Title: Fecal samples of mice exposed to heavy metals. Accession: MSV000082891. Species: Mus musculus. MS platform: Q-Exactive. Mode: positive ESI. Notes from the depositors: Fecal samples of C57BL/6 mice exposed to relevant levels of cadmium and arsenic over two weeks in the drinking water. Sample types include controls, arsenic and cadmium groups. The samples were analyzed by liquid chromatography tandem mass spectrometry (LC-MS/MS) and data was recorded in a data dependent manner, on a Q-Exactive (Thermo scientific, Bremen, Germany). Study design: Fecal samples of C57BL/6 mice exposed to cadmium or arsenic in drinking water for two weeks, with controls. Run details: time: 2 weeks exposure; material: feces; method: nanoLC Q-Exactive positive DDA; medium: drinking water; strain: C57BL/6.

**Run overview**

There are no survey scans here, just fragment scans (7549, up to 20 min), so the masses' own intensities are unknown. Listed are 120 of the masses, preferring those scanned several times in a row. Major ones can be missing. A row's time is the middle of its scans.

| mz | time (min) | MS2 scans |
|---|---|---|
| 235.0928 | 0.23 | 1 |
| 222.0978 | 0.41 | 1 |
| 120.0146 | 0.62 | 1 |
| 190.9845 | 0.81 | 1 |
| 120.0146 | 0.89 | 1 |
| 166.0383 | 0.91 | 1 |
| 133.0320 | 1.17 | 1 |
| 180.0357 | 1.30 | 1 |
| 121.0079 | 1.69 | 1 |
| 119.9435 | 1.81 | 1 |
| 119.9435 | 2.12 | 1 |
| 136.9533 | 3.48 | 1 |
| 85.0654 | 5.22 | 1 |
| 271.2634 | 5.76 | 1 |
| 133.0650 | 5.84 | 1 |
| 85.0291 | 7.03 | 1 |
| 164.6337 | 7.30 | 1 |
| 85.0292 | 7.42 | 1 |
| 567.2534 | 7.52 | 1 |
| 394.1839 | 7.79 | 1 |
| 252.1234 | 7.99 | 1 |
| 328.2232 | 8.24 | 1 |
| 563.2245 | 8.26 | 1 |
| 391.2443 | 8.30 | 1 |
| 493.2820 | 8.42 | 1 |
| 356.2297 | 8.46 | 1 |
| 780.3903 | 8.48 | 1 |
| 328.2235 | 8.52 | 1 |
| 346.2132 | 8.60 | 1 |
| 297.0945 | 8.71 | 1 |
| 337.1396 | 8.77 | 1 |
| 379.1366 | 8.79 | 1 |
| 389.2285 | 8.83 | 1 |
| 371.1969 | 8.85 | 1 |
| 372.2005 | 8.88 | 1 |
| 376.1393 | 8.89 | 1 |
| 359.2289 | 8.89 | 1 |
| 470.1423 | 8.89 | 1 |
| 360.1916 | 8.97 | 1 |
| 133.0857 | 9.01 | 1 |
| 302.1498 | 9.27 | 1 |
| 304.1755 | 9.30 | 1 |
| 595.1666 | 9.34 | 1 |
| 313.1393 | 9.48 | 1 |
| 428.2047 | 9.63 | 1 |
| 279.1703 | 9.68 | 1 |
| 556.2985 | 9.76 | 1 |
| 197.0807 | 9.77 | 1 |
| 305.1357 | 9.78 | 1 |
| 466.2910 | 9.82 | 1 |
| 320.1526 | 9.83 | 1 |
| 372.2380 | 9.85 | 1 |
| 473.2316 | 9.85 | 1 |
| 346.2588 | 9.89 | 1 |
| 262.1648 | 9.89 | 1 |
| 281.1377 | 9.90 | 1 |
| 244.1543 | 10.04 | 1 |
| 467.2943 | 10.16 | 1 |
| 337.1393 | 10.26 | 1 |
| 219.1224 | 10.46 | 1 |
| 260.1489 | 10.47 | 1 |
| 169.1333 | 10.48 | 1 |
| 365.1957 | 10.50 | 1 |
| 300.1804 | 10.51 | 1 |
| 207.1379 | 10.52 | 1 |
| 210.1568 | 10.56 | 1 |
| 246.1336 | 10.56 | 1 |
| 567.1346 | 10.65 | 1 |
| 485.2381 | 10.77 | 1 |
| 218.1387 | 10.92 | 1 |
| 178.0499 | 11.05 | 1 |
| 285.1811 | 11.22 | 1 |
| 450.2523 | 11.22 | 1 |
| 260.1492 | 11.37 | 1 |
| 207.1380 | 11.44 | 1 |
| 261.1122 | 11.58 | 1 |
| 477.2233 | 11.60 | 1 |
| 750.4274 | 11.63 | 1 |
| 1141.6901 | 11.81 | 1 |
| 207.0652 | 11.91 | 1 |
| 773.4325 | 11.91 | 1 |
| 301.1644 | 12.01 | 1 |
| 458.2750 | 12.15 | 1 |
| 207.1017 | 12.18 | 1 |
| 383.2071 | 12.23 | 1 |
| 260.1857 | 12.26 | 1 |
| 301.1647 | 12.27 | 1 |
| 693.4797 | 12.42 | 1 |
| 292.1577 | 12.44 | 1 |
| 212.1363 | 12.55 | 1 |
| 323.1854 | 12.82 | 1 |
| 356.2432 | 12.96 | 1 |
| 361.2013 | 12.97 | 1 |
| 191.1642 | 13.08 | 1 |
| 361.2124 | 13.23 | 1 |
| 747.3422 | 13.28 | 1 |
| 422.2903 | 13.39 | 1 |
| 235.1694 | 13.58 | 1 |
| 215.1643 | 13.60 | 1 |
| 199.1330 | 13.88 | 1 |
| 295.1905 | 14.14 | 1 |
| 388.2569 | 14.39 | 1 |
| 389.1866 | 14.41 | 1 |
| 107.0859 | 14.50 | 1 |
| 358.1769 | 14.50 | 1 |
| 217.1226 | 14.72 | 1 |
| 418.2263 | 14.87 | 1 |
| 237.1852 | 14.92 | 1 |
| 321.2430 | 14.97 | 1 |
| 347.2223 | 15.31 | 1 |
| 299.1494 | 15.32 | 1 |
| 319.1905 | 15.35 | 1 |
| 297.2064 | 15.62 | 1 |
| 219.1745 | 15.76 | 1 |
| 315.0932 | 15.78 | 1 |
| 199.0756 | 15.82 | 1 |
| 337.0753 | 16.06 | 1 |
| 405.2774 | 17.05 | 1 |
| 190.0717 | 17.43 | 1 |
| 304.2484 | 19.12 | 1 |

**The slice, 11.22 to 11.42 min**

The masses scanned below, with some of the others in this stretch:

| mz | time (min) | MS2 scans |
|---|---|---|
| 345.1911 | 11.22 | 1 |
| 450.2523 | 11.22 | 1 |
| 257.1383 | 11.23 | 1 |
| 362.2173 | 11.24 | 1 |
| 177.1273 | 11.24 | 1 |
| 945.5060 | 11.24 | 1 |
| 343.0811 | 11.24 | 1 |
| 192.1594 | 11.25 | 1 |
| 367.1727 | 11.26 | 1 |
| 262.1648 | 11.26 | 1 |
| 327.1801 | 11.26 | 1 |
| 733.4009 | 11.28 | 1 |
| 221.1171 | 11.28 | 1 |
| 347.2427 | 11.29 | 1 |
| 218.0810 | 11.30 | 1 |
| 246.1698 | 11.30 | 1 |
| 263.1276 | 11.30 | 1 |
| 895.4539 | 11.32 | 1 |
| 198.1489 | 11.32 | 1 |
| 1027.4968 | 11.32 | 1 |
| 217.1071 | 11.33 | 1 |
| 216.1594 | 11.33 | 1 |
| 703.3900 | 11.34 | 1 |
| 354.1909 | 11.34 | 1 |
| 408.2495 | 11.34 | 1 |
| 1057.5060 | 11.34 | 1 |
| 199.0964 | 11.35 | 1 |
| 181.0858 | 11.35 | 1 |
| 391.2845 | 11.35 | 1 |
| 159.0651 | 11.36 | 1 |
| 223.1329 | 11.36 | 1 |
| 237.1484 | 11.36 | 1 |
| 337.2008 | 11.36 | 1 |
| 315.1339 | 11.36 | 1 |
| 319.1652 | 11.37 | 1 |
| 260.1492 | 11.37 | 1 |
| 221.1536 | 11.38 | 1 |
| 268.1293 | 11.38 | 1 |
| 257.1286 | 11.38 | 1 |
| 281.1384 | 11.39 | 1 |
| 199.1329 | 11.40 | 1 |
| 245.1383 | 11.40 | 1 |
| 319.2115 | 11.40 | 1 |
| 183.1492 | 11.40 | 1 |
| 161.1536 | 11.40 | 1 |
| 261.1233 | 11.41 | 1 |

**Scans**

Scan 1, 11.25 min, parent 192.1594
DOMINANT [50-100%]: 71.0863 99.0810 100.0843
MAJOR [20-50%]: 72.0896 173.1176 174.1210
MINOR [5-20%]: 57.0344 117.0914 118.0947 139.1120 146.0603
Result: Likely formula C9H18O3 ([M+NH4]+, ion C9H22NO3+).
Peaks: 57.0344 C3H5O+ | 71.0863 C5H11+ | 99.0810 C6H11O+ | 117.0914 C6H13O2+ (C3H9NO lost) | 139.1120 C9H15O+ (2 H2O + NH3 lost)

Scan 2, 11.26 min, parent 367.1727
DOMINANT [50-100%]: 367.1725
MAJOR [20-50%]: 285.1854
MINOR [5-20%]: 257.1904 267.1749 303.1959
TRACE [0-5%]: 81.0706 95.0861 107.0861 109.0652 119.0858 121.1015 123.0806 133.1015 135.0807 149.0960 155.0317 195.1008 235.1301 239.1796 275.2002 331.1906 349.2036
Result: Composition C17H28NaO7+; not identified further. This ion alone may not settle the call.

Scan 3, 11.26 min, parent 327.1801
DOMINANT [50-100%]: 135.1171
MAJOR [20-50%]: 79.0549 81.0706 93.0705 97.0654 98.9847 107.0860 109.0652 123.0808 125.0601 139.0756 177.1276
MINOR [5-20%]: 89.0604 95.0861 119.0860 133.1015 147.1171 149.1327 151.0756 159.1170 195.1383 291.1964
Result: Likely formula C17H26O6 ([M+H]+, ion C17H27O6+).
Peaks: 79.0549 C6H7+ | 81.0706 C6H9+ | 89.0604 C4H9O2+ | 93.0705 C7H9+ | 95.0861 C7H11+ | 97.0654 C6H9O+ | 107.0860 C8H11+ | 109.0652 C7H9O+ | 119.0860 C9H11+ | 123.0808 C8H11O+ | 125.0601 C7H9O2+ | 133.1015 C10H13+ | 135.1171 C10H15+ | 139.0756 C8H11O2+ | 147.1171 C11H15+ | 149.1327 C11H17+ | 151.0756 C9H11O2+ | 159.1170 C12H15+ | 177.1276 C12H17O+ | 195.1383 C12H19O2+

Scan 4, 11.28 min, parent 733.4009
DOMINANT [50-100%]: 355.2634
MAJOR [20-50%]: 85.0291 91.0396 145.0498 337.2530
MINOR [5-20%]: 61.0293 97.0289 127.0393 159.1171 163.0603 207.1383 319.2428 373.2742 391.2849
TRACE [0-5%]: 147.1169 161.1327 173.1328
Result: Likely formula C36H60O15 ([M+H]+, ion C36H61O15+). Class: Steroids and steroid derivatives.
Peaks: 61.0293 C2H5O2+ | 85.0291 C4H5O2+ | 91.0396 C3H7O3+ | 97.0289 C5H5O2+ | 127.0393 C6H7O3+ | 145.0498 C6H9O4+ | 147.1169 C11H15+ | 159.1171 C12H15+ | 161.1327 C12H17+ | 163.0603 C6H11O5+ | 173.1328 C13H17+ | 207.1383 C13H19O2+ | 319.2428 C24H31+ | 337.2530 C24H33O+ | 355.2634 C24H35O2+ | 373.2742 C24H37O3+ | 391.2849 C24H39O4+

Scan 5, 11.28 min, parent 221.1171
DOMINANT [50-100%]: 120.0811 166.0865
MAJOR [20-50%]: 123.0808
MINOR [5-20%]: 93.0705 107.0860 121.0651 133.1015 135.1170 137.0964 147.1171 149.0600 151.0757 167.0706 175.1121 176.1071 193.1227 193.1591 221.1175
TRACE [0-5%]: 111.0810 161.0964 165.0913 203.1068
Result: Losses from the precursor: CH2O2 to 175.1121. By mass alone: 147.1171 C11H15+, 135.1170 C10H15+, 133.1015 C10H13+, 123.0808 C8H11O+, 107.0860 C8H11+, 93.0705 C7H9+. Formula: undetermined. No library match.

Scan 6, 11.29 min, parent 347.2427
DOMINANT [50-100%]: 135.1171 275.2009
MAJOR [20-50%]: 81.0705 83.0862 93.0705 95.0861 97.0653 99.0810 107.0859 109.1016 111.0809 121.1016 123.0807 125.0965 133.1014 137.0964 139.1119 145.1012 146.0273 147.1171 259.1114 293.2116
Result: Tentatively the lipid FA 18:1;O4 (C18H34O6, [M+H]+).
Peaks: 81.0705 C6H9+ | 83.0862 C6H11+ | 93.0705 C7H9+ | 95.0861 C7H11+ | 97.0653 C6H9O+ | 99.0810 C6H11O+ | 107.0859 C8H11+ | 109.1016 C8H13+ | 111.0809 C7H11O+ | 121.1016 C9H13+ | 123.0807 C8H11O+ | 125.0965 C8H13O+ | 133.1014 C10H13+ | 135.1171 C10H15+ | 137.0964 C9H13O+ | 139.1119 C9H15O+ | 145.1012 C11H13+ | 147.1171 C11H15+ | 275.2009 C18H27O2+ | 293.2116 C18H29O3+ (3 H2O lost)

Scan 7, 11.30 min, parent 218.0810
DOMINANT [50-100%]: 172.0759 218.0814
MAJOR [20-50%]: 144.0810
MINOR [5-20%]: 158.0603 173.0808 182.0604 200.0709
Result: Likely formula C12H11NO3 ([M+H]+, ion C12H12NO3+).
Peaks: 144.0810 C10H10N+ (C2H2O3 lost) | 158.0603 C10H8NO+ (C2H4O2 lost) | 172.0759 C11H10NO+ (CH2O2 lost) | 182.0604 C12H8NO+ (2 H2O lost) | 200.0709 C12H10NO2+ (H2O lost) | 218.0814 C12H12NO3+ (precursor)

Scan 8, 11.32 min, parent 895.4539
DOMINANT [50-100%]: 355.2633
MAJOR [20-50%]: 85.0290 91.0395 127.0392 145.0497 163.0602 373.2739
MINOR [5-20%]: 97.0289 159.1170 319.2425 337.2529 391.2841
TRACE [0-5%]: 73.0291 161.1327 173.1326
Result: Best ion formula, uncertain: C42H71O20+.
Peaks: 73.0291 C3H5O2+ | 85.0290 C4H5O2+ | 91.0395 C3H7O3+ | 97.0289 C5H5O2+ | 127.0392 C6H7O3+ | 145.0497 C6H9O4+ | 159.1170 C12H15+ | 161.1327 C12H17+ | 163.0602 C6H11O5+ | 173.1326 C13H17+ | 319.2425 C24H31+ | 337.2529 C24H33O+ | 355.2633 C24H35O2+ | 373.2739 C24H37O3+ | 391.2841 C24H39O4+

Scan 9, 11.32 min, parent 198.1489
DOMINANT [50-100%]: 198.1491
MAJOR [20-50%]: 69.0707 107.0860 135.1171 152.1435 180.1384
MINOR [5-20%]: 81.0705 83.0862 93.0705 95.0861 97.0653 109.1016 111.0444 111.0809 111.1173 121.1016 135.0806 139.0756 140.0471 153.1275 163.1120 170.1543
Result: Composition C11H20NO2+; not identified further.
Peaks: 69.0707 C5H9+ | 81.0705 C6H9+ | 83.0862 C6H11+ | 93.0705 C7H9+ | 95.0861 C7H11+ | 97.0653 C6H9O+ | 107.0860 C8H11+ (C3H9NO2 lost) | 109.1016 C8H13+ (C3H7NO2 lost) | 111.0444 C6H7O2+ (C5H13N lost) | 111.0809 C7H11O+ (C4H9NO lost) | 111.1173 C8H15+ (C3H5NO2 lost) | 121.1016 C9H13+ (C2H7NO2 lost) | 135.0806 C9H11O+ | 135.1171 C10H15+ (CH5NO2 lost) | 139.0756 C8H11O2+ (C3H9N lost) | 152.1435 C10H18N+ (CH2O2 lost) | 153.1275 C10H17O+ (CH3NO lost) | 163.1120 C11H15O+ (H2O + NH3 lost) | 170.1543 C10H20NO+ (CO lost) | 180.1384 C11H18NO+ (H2O lost) | 198.1491 C11H20NO2+ (precursor)

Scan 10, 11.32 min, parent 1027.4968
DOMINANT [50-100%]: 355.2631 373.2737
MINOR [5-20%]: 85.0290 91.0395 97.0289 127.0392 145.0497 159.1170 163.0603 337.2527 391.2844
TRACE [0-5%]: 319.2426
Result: By mass alone: 159.1170 C12H15+, 97.0289 C5H5O2+, 91.0395 C3H7O3+, 85.0290 C4H5O2+. Formula: undetermined. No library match.

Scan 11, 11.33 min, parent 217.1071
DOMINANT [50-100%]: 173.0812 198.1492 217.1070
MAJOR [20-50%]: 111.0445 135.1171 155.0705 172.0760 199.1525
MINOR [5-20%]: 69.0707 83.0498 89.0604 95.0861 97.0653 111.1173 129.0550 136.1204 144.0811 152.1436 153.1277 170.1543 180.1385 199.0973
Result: Composition C10H17O5+; not identified further. A better scan would help confirm this.

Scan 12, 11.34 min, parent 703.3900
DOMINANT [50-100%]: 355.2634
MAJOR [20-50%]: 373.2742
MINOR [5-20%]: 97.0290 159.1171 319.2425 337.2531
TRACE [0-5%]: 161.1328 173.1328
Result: Likely formula C35H58O14 ([M+H]+, ion C35H59O14+). Class: Steroids and steroid derivatives.
Peaks: 97.0290 C5H5O2+ | 159.1171 C12H15+ | 161.1328 C12H17+ | 173.1328 C13H17+ | 319.2425 C24H31+ | 337.2531 C24H33O+ | 355.2634 C24H35O2+ | 373.2742 C24H37O3+

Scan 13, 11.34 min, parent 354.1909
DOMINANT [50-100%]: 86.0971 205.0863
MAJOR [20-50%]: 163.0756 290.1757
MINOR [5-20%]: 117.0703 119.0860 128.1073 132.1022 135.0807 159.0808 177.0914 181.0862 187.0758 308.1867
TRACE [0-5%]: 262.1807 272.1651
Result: Likely formula C18H27NO6 ([M+H]+, ion C18H28NO6+). Class: Carboxylic acids and derivatives.
Chance of each structure for C18H27NO6 [M+H]+: 0.47 CCC(C)C(NC(=O)CC1CCC(=O)C1CC=CCC(=O)O)C(=O)O | 0.53 other
Peaks: 86.0971 C5H12N+ | 117.0703 C9H9+ | 119.0860 C9H11+ | 128.1073 C7H14NO+ | 132.1022 C6H14NO2+ | 135.0807 C9H11O+ | 159.0808 C11H11O+ | 163.0756 C10H11O2+ | 177.0914 C11H13O2+ | 181.0862 C10H13O3+ | 187.0758 C12H11O2+ | 205.0863 C12H13O3+ | 262.1807 C16H24NO2+ (C2H4O4 lost) | 272.1651 C17H22NO2+ | 290.1757 C17H24NO3+ (CH2O2 + H2O lost) | 308.1867 C17H26NO4+ (CH2O2 lost)

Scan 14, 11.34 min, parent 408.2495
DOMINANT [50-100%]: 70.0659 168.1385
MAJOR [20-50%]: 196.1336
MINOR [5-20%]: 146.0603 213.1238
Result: Likely formula C21H33N3O5 ([M+H]+, ion C21H34N3O5+).
Chance of each structure for C21H33N3O5 [M+H]+: 0.20 CC(C)CCC(=O)N1CCCC1C(=O)N1CCCC1C(=O)N1CCCC1C(=O)O (in silico) | 0.80 other
Peaks: 70.0659 C4H8N+ | 146.0603 C9H8NO+ | 168.1385 C10H18NO+ | 196.1336 C11H18NO2+ | 213.1238 C10H17N2O3+

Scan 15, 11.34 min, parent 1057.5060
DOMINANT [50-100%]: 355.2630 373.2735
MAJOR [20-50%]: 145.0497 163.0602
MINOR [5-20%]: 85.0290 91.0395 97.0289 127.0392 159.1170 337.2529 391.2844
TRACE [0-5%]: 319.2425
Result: By mass alone: 159.1170 C12H15+, 97.0289 C5H5O2+, 91.0395 C3H7O3+, 85.0290 C4H5O2+. Formula: undetermined. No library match.

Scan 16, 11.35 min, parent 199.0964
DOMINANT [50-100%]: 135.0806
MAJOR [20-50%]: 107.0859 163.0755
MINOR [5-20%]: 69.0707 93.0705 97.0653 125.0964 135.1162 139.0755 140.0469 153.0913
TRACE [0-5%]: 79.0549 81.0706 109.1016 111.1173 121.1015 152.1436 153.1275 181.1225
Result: Likely formula C10H14O4 ([M+H]+, ion C10H15O4+).
Peaks: 69.0707 C5H9+ | 79.0549 C6H7+ | 81.0706 C6H9+ | 93.0705 C7H9+ | 97.0653 C6H9O+ | 107.0859 C8H11+ (C2H4O4 lost) | 109.1016 C8H13+ (C2H2O4 lost) | 111.1173 C8H15+ (C2O4 lost) | 121.1015 C9H13+ (CH2O4 lost) | 125.0964 C8H13O+ (C2H2O3 lost) | 135.0806 C9H11O+ (CH2O2 + H2O lost) | 139.0755 C8H11O2+ (C2H4O2 lost) | 153.0913 C9H13O2+ (CH2O2 lost) | 163.0755 C10H11O2+ (2 H2O lost)

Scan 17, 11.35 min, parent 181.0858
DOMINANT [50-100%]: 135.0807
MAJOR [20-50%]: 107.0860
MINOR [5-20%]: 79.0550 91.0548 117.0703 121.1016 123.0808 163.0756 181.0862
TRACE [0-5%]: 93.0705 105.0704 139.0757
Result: Elutes with scan 16, and the two masses fit one molecule, C10H14O4, as [M+H]+ there and [M+H-H2O]+ here. That would make the ion C10H13O3+.
Peaks: 79.0550 C6H7+ | 91.0548 C7H7+ (C3H6O3 lost) | 93.0705 C7H9+ (C3H4O3 lost) | 105.0704 C8H9+ (C2H4O3 lost) | 107.0860 C8H11+ (C2H2O3 lost) | 117.0703 C9H9+ (CH2O2 + H2O lost) | 123.0808 C8H11O+ (C2H2O2 lost) | 135.0807 C9H11O+ (CH2O2 lost) | 139.0757 C8H11O2+ (C2H2O lost) | 163.0756 C10H11O2+ (H2O lost) | 181.0862 C10H13O3+ (precursor)

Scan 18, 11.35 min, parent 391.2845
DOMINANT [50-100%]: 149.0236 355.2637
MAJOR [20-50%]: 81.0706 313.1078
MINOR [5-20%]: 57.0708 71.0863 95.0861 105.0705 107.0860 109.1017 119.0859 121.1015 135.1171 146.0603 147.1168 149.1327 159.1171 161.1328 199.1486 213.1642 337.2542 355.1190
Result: Composition C24H39O4+; not identified further. Class: Steroids and steroid derivatives.
Peaks: 57.0708 C4H9+ | 71.0863 C5H11+ | 81.0706 C6H9+ | 95.0861 C7H11+ | 105.0705 C8H9+ | 107.0860 C8H11+ | 109.1017 C8H13+ | 119.0859 C9H11+ | 121.1015 C9H13+ | 135.1171 C10H15+ | 147.1168 C11H15+ | 149.0236 C8H5O3+ | 149.1327 C11H17+ | 159.1171 C12H15+ | 161.1328 C12H17+ | 199.1486 C15H19+ | 213.1642 C16H21+ | 337.2542 C24H33O+ (3 H2O lost) | 355.2637 C24H35O2+ (2 H2O lost)

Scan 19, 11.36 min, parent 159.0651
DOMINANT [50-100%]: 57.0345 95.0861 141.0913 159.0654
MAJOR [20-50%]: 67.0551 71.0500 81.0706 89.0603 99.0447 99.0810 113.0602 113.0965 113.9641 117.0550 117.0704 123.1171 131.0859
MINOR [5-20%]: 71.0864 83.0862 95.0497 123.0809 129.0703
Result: Likely formula C7H10O4 ([M+H]+, ion C7H11O4+).
Peaks: 57.0345 C3H5O+ | 67.0551 C5H7+ (C2H4O4 lost) | 71.0500 C4H7O+ (C3H4O3 lost) | 71.0864 C5H11+ (C2O4 lost) | 81.0706 C6H9+ (CH2O4 lost) | 89.0603 C4H9O2+ (C3H2O2 lost) | 95.0497 C6H7O+ (CH2O2 + H2O lost) | 99.0447 C5H7O2+ (C2H4O2 lost) | 113.0602 C6H9O2+ (CH2O2 lost) | 117.0550 C5H9O3+ (C2H2O lost) | 159.0654 C7H11O4+ (precursor)

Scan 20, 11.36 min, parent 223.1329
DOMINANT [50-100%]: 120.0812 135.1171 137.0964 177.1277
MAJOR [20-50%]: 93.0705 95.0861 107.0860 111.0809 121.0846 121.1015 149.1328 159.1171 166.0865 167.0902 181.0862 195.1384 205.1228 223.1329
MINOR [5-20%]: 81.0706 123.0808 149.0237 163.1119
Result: Losses from the precursor: H2O to 205.1228, CO to 195.1384, CH2O2 to 177.1277, CH2O2 + H2O to 159.1171. By mass alone: 159.1171 C12H15+, 149.1328 C11H17+, 135.1171 C10H15+, 123.0808 C8H11O+, 121.1015 C9H13+, 111.0809 C7H11O+, 107.0860 C8H11+, 95.0861 C7H11+, 93.0705 C7H9+, 81.0706 C6H9+. Formula: undetermined. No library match.

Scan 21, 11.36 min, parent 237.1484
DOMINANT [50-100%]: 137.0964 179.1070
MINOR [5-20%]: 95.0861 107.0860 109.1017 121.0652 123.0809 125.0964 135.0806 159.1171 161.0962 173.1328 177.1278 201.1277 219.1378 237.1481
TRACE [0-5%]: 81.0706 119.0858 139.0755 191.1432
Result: Likely formula C14H20O3 ([M+H]+, ion C14H21O3+).
Chance of each structure for C14H20O3 [M+H]+: 0.39 CC(=O)C=C(C)C12OOC(C=C1C)CC2(C)C | 0.07 CC(=O)C=C(C)C12OC1(C)C1OC1CC2(C)C | 0.05 CC(=O)C=CC12OC1(C)C1(CCC2(C)C)CO1 | 0.49 other
Peaks: 81.0706 C6H9+ | 95.0861 C7H11+ | 107.0860 C8H11+ | 109.1017 C8H13+ | 119.0858 C9H11+ | 121.0652 C8H9O+ | 123.0809 C8H11O+ | 125.0964 C8H13O+ | 135.0806 C9H11O+ | 137.0964 C9H13O+ | 139.0755 C8H11O2+ (C6H10O lost) | 159.1171 C12H15+ (C2H6O3 lost) | 161.0962 C11H13O+ (C3H8O2 lost) | 173.1328 C13H17+ (CH2O2 + H2O lost) | 177.1278 C12H17O+ (C2H4O2 lost) | 179.1070 C11H15O2+ (C3H6O lost) | 191.1432 C13H19O+ (CH2O2 lost) | 201.1277 C14H17O+ (2 H2O lost) | 219.1378 C14H19O2+ (H2O lost) | 237.1481 C14H21O3+ (precursor)

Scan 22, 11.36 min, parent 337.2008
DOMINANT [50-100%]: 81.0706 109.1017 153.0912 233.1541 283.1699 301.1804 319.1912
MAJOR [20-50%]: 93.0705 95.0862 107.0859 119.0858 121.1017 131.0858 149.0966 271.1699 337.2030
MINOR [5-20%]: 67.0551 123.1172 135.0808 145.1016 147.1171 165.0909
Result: Composition C19H29O5+; not identified further.
Peaks: 67.0551 C5H7+ | 81.0706 C6H9+ | 93.0705 C7H9+ | 95.0862 C7H11+ | 107.0859 C8H11+ | 109.1017 C8H13+ | 119.0858 C9H11+ | 121.1017 C9H13+ | 123.1172 C9H15+ | 131.0858 C10H11+ | 135.0808 C9H11O+ | 145.1016 C11H13+ | 147.1171 C11H15+ | 149.0966 C10H13O+ | 153.0912 C9H13O2+ | 165.0909 C10H13O2+ | 233.1541 C15H21O2+ | 271.1699 C18H23O2+ | 283.1699 C19H23O2+ (3 H2O lost) | 301.1804 C19H25O3+ (2 H2O lost) | 319.1912 C19H27O4+ (H2O lost) | 337.2030 C19H29O5+ (precursor)

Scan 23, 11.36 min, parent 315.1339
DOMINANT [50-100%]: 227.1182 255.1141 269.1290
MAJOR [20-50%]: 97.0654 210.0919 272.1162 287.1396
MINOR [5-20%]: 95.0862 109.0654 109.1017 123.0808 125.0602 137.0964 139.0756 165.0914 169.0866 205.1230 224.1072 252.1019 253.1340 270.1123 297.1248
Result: Likely formula C17H18N2O4 ([M+H]+, ion C17H19N2O4+).
Chance of each structure for C17H18N2O4 [M+H]+: 0.18 C=CC1=C(C)C(=O)NC1=Cc1[nH]c(C=O)c(CCC(=O)O)c1C | 0.09 C=CC1=C(C)C(=Cc2[nH]c(C=O)c(CCC(=O)O)c2C)NC1=O | 0.73 other
Peaks: 95.0862 C7H11+ | 97.0654 C6H9O+ | 109.0654 C7H9O+ | 109.1017 C8H13+ | 123.0808 C8H11O+ | 125.0602 C7H9O2+ | 137.0964 C9H13O+ | 139.0756 C8H11O2+ | 165.0914 C10H13O2+ | 169.0866 C9H13O3+ | 205.1230 C13H17O2+ | 210.0919 C14H12NO+ | 224.1072 C15H14NO+ (C2H5NO3 lost) | 227.1182 C14H15N2O+ (C3H4O3 lost) | 252.1019 C16H14NO2+ (CH5NO2 lost) | 253.1340 C16H17N2O+ (CH2O3 lost) | 255.1141 C15H15N2O2+ (C2H4O2 lost) | 269.1290 C16H17N2O2+ (CH2O2 lost) | 270.1123 C16H16NO3+ (CH3NO lost) | 272.1162 C15H16N2O3+• | 287.1396 C16H19N2O3+ (CO lost) | 297.1248 C17H17N2O3+ (H2O lost)

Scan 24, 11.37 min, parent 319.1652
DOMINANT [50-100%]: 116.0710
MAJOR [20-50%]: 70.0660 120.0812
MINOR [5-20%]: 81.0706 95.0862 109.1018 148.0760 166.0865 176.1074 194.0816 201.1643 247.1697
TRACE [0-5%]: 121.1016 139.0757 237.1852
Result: Likely formula C17H22N2O4 ([M+H]+, ion C17H23N2O4+). Class: Carboxylic acids and derivatives.
Peaks: 70.0660 C4H8N+ | 81.0706 C6H9+ | 95.0862 C7H11+ | 109.1018 C8H13+ | 116.0710 C5H10NO2+ | 120.0812 C8H10N+ | 121.1016 C9H13+ | 139.0757 C8H11O2+ | 148.0760 C9H10NO+ | 166.0865 C9H12NO2+ | 176.1074 C11H14NO+ | 194.0816 C10H12NO3+ | 201.1643 C15H21+ | 247.1697 C16H23O2+ (CN2O2 lost)

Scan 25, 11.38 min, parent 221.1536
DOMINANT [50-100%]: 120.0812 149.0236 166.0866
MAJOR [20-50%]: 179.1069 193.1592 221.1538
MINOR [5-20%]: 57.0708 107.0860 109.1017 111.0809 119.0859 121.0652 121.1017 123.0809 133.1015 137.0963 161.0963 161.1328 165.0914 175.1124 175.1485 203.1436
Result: Losses from the precursor: CO to 193.1592, C3H6 to 179.1069, CH2O2 to 175.1485, C2H4O2 to 161.1328. By mass alone: 161.1328 C12H17+, 133.1015 C10H13+, 123.0809 C8H11O+, 121.1017 C9H13+, 121.0652 C8H9O+, 119.0859 C9H11+, 111.0809 C7H11O+, 109.1017 C8H13+, 107.0860 C8H11+, 57.0708 C4H9+. Formula: undetermined. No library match.

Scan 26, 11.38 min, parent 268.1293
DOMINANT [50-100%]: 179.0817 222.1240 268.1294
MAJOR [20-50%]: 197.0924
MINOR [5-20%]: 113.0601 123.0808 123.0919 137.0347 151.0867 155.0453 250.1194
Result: Likely formula C12H17N3O4 ([M+H]+, ion C12H18N3O4+).
Peaks: 113.0601 C6H9O2+ | 123.0808 C8H11O+ | 123.0919 C7H11N2+ | 137.0347 C6H5N2O2+ | 151.0867 C8H11N2O+ | 155.0453 C6H7N2O3+ | 179.0817 C9H11N2O2+ (C3H7NO2 lost) | 197.0924 C9H13N2O3+ (C3H5NO lost) | 222.1240 C11H16N3O2+ (CH2O2 lost) | 250.1194 C12H16N3O3+ (H2O lost) | 268.1294 C12H18N3O4+ (precursor)

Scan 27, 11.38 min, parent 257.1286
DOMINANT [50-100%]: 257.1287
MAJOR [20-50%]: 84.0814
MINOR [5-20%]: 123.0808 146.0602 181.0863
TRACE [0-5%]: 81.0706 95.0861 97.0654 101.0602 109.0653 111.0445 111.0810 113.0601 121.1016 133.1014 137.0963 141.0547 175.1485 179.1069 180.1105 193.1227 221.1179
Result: Best ion formula, uncertain: C15H17N2O2+.
Peaks: 81.0706 C6H9+ | 84.0814 C5H10N+ | 95.0861 C7H11+ | 97.0654 C6H9O+ | 101.0602 C5H9O2+ | 109.0653 C7H9O+ | 111.0445 C6H7O2+ | 111.0810 C7H11O+ | 113.0601 C6H9O2+ | 121.1016 C9H13+ | 123.0808 C8H11O+ | 133.1014 C10H13+ | 137.0963 C9H13O+ | 146.0602 C9H8NO+ | 179.1069 C11H15O2+ (C4H2N2 lost) | 257.1287 C15H17N2O2+ (precursor)

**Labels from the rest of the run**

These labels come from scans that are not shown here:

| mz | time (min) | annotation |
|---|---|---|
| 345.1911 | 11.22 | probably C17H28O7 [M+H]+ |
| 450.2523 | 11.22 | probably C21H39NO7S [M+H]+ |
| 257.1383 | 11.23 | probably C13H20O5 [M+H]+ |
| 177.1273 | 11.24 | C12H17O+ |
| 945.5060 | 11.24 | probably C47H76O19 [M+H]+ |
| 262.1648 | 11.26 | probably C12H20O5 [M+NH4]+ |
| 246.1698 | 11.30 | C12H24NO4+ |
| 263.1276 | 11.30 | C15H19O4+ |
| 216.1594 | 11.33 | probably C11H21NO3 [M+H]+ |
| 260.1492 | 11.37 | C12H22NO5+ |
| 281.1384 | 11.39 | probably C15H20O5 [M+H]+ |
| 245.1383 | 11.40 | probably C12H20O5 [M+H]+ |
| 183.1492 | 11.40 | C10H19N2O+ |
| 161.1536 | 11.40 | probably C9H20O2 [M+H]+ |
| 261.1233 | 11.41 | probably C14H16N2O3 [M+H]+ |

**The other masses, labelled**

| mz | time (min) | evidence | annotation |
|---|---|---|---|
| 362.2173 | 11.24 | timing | probably [M+NH4]+ of the molecule that gives 345.1911 (C17H28O7) |
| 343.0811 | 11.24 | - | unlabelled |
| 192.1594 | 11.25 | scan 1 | probably C9H18O3 [M+NH4]+ |
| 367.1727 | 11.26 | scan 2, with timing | probably [M+Na]+ of the molecule that gives 345.1911 (C17H28O7) |
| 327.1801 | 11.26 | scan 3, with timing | probably [M+H-H2O]+ of the molecule that gives 345.1911 (C17H28O7) |
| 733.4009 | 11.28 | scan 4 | probably C36H60O15 [M+H]+ |
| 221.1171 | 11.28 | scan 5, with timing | probably [M+H-2H2O]+ of the molecule that gives 257.1383 (C13H20O5) |
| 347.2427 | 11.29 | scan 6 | tentatively FA 18:1;O4, C18H34O6 [M+H]+ |
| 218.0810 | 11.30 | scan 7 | probably C12H11NO3 [M+H]+ |
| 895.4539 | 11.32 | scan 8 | tentatively C42H71O20+ |
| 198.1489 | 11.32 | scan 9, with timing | probably [M+H-H2O]+ of the molecule that gives 216.1594 (C11H21NO3) |
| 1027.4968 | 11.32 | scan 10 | unlabelled |
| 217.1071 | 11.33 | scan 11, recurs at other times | probably C10H17O5+ (perhaps background, or a peak's tail) |
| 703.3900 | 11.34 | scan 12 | probably C35H58O14 [M+H]+ |
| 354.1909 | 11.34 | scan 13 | probably C18H27NO6 [M+H]+ |
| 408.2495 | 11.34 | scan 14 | probably C21H33N3O5 [M+H]+ |
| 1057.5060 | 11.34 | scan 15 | unlabelled |
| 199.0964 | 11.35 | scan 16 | probably C10H14O4 [M+H]+ |
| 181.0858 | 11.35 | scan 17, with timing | probably [M+H-H2O]+ of the molecule that gives 199.0964 (C10H14O4) |
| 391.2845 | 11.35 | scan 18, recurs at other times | C24H39O4+ (perhaps background, or a peak's tail) |
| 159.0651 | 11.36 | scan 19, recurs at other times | probably C7H10O4 [M+H]+ (perhaps background, or a peak's tail) |
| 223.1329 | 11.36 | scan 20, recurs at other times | unlabelled (perhaps background, or a peak's tail) |
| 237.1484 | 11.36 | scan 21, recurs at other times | probably C14H20O3 [M+H]+ (perhaps background, or a peak's tail) |
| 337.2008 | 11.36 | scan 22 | C19H29O5+ |
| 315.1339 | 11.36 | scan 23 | probably C17H18N2O4 [M+H]+ |
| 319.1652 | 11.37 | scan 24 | probably C17H22N2O4 [M+H]+ |
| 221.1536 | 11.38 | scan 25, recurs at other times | unlabelled (perhaps background, or a peak's tail) |
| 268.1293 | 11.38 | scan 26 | probably C12H17N3O4 [M+H]+ |
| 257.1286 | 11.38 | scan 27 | tentatively C15H17N2O2+ |
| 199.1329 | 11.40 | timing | probably [M+H-NH3]+ of the molecule that gives 216.1594 (C11H21NO3) |
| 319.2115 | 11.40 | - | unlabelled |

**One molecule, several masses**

- At 11.22 min, 4 masses probably come from one molecule, C17H28O7: 345.1911 [M+H]+, 367.1727 [M+Na]+, 362.2173 [M+NH4]+ and 327.1801 [M+H-H2O]+.
- At 11.23 min, 2 masses probably come from one molecule, C13H20O5: 257.1383 [M+H]+ and 221.1171 [M+H-2H2O]+.
- At 11.33 min, 3 masses probably come from one molecule, C11H21NO3: 216.1594 [M+H]+, 198.1489 [M+H-H2O]+ and 199.1329 [M+H-NH3]+.
- At 11.35 min, 2 masses probably come from one molecule, C10H14O4: 199.0964 [M+H]+ and 181.0858 [M+H-H2O]+.